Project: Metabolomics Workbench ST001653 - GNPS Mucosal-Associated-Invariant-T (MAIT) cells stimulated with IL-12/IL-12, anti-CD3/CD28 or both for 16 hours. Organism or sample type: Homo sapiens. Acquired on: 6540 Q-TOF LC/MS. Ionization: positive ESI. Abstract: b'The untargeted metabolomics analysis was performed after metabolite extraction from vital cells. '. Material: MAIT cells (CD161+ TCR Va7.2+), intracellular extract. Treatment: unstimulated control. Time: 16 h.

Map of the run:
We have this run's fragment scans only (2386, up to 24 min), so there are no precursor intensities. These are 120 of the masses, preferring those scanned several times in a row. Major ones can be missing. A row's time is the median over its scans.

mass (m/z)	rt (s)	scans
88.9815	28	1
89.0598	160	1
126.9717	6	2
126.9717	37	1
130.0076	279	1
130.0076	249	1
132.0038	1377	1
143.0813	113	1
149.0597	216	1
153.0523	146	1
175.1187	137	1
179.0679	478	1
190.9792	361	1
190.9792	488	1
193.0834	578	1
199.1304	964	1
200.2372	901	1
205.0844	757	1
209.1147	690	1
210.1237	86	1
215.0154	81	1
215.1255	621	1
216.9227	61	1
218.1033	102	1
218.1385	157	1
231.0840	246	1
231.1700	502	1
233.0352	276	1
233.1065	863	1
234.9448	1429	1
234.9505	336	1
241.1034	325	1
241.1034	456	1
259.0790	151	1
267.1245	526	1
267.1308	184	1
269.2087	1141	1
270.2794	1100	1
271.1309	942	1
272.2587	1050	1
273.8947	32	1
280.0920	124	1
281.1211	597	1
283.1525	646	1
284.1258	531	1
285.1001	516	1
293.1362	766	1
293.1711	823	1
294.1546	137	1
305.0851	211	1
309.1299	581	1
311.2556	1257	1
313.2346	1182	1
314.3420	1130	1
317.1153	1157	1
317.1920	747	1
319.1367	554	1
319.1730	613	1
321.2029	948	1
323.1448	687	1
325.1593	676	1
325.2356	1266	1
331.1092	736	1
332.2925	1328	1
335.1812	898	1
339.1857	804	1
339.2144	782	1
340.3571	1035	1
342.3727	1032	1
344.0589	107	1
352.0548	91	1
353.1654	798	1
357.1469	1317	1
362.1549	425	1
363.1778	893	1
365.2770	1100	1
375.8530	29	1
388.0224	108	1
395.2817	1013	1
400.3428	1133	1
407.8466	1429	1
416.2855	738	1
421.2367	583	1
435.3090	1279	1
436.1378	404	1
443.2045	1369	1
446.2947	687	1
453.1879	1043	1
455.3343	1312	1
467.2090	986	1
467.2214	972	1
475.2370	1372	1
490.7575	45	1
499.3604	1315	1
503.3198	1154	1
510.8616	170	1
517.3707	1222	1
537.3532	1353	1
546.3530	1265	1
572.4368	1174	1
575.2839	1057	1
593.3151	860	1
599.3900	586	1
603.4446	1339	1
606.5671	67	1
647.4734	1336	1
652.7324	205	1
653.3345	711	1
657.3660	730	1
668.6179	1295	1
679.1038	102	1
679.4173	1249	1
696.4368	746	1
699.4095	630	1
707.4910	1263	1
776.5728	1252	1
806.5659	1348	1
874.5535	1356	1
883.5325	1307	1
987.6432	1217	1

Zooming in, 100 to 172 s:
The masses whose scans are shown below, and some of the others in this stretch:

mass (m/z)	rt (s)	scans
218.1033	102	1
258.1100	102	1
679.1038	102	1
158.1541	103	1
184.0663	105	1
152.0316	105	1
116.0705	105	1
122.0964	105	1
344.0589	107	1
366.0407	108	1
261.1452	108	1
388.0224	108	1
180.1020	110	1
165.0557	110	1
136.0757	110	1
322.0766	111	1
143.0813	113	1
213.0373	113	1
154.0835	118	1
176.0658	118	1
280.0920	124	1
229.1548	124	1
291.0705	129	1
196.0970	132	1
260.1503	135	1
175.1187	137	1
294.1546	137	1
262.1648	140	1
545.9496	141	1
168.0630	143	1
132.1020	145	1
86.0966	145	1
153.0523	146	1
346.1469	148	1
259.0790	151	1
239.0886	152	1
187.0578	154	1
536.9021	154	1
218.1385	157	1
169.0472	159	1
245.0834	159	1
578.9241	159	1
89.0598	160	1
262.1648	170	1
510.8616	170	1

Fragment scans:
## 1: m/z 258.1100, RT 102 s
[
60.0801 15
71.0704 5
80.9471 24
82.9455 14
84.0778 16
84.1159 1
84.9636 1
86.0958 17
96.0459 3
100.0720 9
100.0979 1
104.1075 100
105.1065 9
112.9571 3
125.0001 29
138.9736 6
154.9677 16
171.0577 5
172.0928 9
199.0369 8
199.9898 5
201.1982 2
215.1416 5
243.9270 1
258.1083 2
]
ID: Composition C8H21NO6P+; not identified further.
Peaks:
258.1083 precursor
199.0369 C5H12O6P+ (C3H9N lost)
125.0001 C2H6O4P+
104.1075 C5H14NO+
86.0958 C5H12N+
60.0801 C3H10N+

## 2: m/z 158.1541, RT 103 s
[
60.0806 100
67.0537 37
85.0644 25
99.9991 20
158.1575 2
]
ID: Likely formula C9H19NO ([M+H]+, ion C9H20NO+).
Peaks:
85.0644 C5H9O+ (C4H11N lost)
67.0537 C5H7+
60.0806 C3H10N+ (C6H10O lost)

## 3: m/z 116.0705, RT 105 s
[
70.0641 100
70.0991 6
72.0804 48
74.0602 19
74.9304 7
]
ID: Likely formula C5H9NO2 ([M+H]+, ion C5H10NO2+).
Candidates for C5H9NO2 [M+H]+, with the chance of each:
Proline, O=C(O)C1CCCN1: 34%
none of these: 66%
Peaks:
74.0602 C3H8NO+ (C2H2O lost)
72.0804 C4H10N+ (CO2 lost)
70.0641 C4H8N+ (CH2O2 lost)

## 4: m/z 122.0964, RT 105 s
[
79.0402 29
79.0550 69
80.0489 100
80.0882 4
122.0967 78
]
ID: Likely formula C8H11N ([M+H]+, ion C8H12N+).
Candidates, with the chance of each:
2-prop-1-enyl-2,3-dihydropyridine, CC=CC1CC=CC=N1 as [M+H]+: 28%
1-propylpyridin-1-ium, CCC[n+]1ccccc1 as [M]+: 4%
none of these: 68%
Peaks:
122.0967 precursor
80.0489 C5H6N+ (C3H6 lost)
79.0550 C6H7+ (C2H5N lost)

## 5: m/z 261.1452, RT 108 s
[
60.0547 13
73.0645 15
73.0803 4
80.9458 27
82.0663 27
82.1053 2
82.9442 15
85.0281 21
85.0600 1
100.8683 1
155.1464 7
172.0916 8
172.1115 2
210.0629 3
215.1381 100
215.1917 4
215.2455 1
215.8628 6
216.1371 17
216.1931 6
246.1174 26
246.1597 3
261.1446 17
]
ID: Candidate ion formulas, none certain: C11H21N2O5+ 0.17. Low-mass fragments fit 85.0281 C4H5O2+.

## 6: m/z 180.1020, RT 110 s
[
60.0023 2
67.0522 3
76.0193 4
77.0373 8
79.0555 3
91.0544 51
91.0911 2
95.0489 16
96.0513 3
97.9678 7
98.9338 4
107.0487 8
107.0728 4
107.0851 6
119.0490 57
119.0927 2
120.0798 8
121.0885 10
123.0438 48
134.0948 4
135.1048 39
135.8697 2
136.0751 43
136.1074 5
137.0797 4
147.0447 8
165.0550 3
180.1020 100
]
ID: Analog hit: Tyrosine | NC(Cc1ccc(O)cc1)C(=O)O | [M+H]+ | delta -1.9793 | +CH2 -O. Ion C10H14NO2+, neutral C10H13NO2. The formula is firmer than the structure.
Peaks:
180.1020 precursor
136.0751 C8H10NO+ (C2H4O lost)
123.0438 C7H7O2+ (C3H7N lost)
119.0490 C8H7O+ (C2H7NO lost)
107.0851 C8H11+ (C2H3NO2 lost)
107.0487 C7H7O+ (C3H7NO lost)
95.0489 C6H7O+ (C4H7NO lost)
91.0544 C7H7+ (C3H7NO2 lost)

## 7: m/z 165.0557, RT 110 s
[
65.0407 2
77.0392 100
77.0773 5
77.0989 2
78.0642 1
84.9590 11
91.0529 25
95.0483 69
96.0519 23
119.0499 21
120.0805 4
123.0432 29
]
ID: Composition C9H9O3+; not identified further.
Peaks:
123.0432 C7H7O2+ (C2H2O lost)
119.0499 C8H7O+ (CH2O2 lost)
95.0483 C6H7O+ (C3H2O2 lost)
77.0392 C6H5+ (C3H4O3 lost)

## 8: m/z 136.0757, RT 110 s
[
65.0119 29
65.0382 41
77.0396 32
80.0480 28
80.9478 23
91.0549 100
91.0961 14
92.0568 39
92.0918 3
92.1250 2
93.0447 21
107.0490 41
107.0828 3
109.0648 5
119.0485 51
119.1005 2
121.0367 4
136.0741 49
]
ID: Composition C8H10NO+; not identified further. Possibly formed in the source.
Peaks:
136.0741 precursor
119.0485 C8H7O+ (NH3 lost)
109.0648 C7H9O+ (HCN lost)
107.0490 C7H7O+ (CH3N lost)
91.0549 C7H7+ (CH3NO lost)
65.0382 C5H5+ (C3H5NO lost)

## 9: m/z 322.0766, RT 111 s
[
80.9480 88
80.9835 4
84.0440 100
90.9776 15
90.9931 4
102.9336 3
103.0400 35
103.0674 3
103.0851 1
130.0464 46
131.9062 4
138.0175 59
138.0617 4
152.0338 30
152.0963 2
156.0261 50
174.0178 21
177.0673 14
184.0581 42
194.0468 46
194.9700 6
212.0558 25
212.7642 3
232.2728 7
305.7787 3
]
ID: Ion formula probably C11H16NO10+.

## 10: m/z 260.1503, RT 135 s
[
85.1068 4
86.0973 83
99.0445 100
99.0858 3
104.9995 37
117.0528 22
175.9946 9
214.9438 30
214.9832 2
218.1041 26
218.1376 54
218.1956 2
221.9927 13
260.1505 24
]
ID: Candidate ion formulas, none certain: C12H22NO5+ 0.19. Precursor loses C3H6 to 218.1041. Low-mass fragments fit 99.0445 C5H7O2+, 86.0973 C5H12N+. Possible markers: 86.0973 (leucine or isoleucine immonium).

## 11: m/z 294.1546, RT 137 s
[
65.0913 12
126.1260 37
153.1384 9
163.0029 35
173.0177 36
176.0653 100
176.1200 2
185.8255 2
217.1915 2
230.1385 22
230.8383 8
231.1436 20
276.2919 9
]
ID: Ion formula probably C12H24NO7+. This scan alone may not settle the call. Some main peaks are unassigned, so the spectrum may be mixed.

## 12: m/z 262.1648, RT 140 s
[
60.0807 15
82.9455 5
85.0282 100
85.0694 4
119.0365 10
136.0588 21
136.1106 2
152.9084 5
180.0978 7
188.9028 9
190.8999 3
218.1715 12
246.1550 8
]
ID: Fragments are those of a acylcarnitine. Mass fits CAR 5:0;O, C12H23NO5, as [M+H]+.
Peaks:
85.0282 C4H5O2+
60.0807 C3H10N+

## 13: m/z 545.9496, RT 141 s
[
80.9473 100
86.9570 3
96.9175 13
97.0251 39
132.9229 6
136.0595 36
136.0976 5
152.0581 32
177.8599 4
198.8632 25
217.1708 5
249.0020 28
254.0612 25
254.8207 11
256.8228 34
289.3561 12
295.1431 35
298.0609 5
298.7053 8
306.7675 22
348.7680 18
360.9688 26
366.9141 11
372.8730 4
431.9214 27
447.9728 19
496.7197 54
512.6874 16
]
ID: Reads as inorganic or metal-containing ion.

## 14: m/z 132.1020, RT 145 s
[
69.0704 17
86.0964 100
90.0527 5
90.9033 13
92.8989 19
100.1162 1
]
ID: Likely formula C6H13NO2 ([M+H]+, ion C6H14NO2+). Likely class: Carboxylic acids and derivatives.
Peaks:
86.0964 C5H12N+ (CH2O2 lost)
69.0704 C5H9+ (CH5NO2 lost)

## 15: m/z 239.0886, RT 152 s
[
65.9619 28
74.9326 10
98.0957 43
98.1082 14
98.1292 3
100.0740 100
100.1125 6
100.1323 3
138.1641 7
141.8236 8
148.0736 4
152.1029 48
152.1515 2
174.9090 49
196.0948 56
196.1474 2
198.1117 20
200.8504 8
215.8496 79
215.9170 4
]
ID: Not annotated.

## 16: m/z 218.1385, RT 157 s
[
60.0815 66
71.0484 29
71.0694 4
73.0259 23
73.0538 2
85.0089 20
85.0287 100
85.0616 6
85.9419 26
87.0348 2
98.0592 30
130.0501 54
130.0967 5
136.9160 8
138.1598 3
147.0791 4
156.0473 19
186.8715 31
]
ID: Composition C10H20NO4+; not identified further.
Peaks:
130.0501 C5H8NO3+ (C5H12O lost)
98.0592 C5H8NO+
85.0287 C4H5O2+
71.0484 C4H7O+
60.0815 C3H10N+

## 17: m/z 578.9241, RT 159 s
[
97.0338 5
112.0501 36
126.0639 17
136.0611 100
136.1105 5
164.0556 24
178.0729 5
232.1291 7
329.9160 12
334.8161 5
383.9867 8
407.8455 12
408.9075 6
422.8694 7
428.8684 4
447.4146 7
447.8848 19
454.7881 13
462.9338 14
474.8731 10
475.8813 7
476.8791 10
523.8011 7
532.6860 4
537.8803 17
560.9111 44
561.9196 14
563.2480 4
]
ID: Formula only (level 4): C16H7BrF2N8O7, [M+K]+.
Peaks:
561.9196 C16H6BrF2KN8O6+•

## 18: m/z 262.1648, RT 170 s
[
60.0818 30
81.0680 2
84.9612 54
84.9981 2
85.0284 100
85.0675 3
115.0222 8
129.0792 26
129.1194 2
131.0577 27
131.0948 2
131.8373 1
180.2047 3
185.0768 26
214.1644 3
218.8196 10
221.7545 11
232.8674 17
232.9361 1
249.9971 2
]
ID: Level 3: CAR 5:0;O | C12H23NO5 | [M+H]+.
Peaks:
85.0284 C4H5O2+

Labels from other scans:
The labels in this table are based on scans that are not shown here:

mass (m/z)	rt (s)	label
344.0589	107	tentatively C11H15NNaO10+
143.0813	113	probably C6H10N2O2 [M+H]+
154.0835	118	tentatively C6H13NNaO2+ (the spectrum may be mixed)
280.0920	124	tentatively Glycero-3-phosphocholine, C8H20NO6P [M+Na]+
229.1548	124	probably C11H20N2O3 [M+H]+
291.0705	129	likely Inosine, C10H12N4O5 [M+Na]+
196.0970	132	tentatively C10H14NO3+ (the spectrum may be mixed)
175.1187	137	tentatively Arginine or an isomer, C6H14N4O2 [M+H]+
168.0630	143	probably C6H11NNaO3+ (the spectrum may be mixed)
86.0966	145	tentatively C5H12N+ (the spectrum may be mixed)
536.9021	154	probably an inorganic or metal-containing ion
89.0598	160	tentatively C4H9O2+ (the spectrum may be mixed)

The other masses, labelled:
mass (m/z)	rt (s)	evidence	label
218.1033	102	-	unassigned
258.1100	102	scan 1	C8H21NO6P+
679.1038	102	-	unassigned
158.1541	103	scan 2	probably C9H19NO [M+H]+
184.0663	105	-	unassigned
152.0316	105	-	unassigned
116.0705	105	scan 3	probably C5H9NO2 [M+H]+
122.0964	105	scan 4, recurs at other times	probably C8H11N [M+H]+ (perhaps background, or a peak's tail)
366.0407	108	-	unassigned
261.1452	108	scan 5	unassigned
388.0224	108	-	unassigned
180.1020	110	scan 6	probably C10H13NO2 [M+H]+
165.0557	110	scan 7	C9H9O3+
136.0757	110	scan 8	C8H10NO+
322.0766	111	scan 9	tentatively C11H16NO10+
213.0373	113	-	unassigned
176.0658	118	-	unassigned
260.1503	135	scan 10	unassigned
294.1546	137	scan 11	tentatively C12H24NO7+ (the spectrum may be mixed)
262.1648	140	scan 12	CAR 5:0;O, C12H23NO5 [M+H]+
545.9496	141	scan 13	probably an inorganic or metal-containing ion
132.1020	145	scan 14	probably C6H13NO2 [M+H]+
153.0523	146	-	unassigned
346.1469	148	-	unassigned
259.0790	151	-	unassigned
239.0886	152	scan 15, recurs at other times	unassigned (perhaps background, or a peak's tail)
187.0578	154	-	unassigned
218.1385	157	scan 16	C10H20NO4+
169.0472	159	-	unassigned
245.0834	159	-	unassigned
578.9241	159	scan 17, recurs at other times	probably C16H7BrF2N8O7 [M+K]+ (perhaps background, or a peak's tail)
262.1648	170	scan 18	CAR 5:0;O, C12H23NO5 [M+H]+
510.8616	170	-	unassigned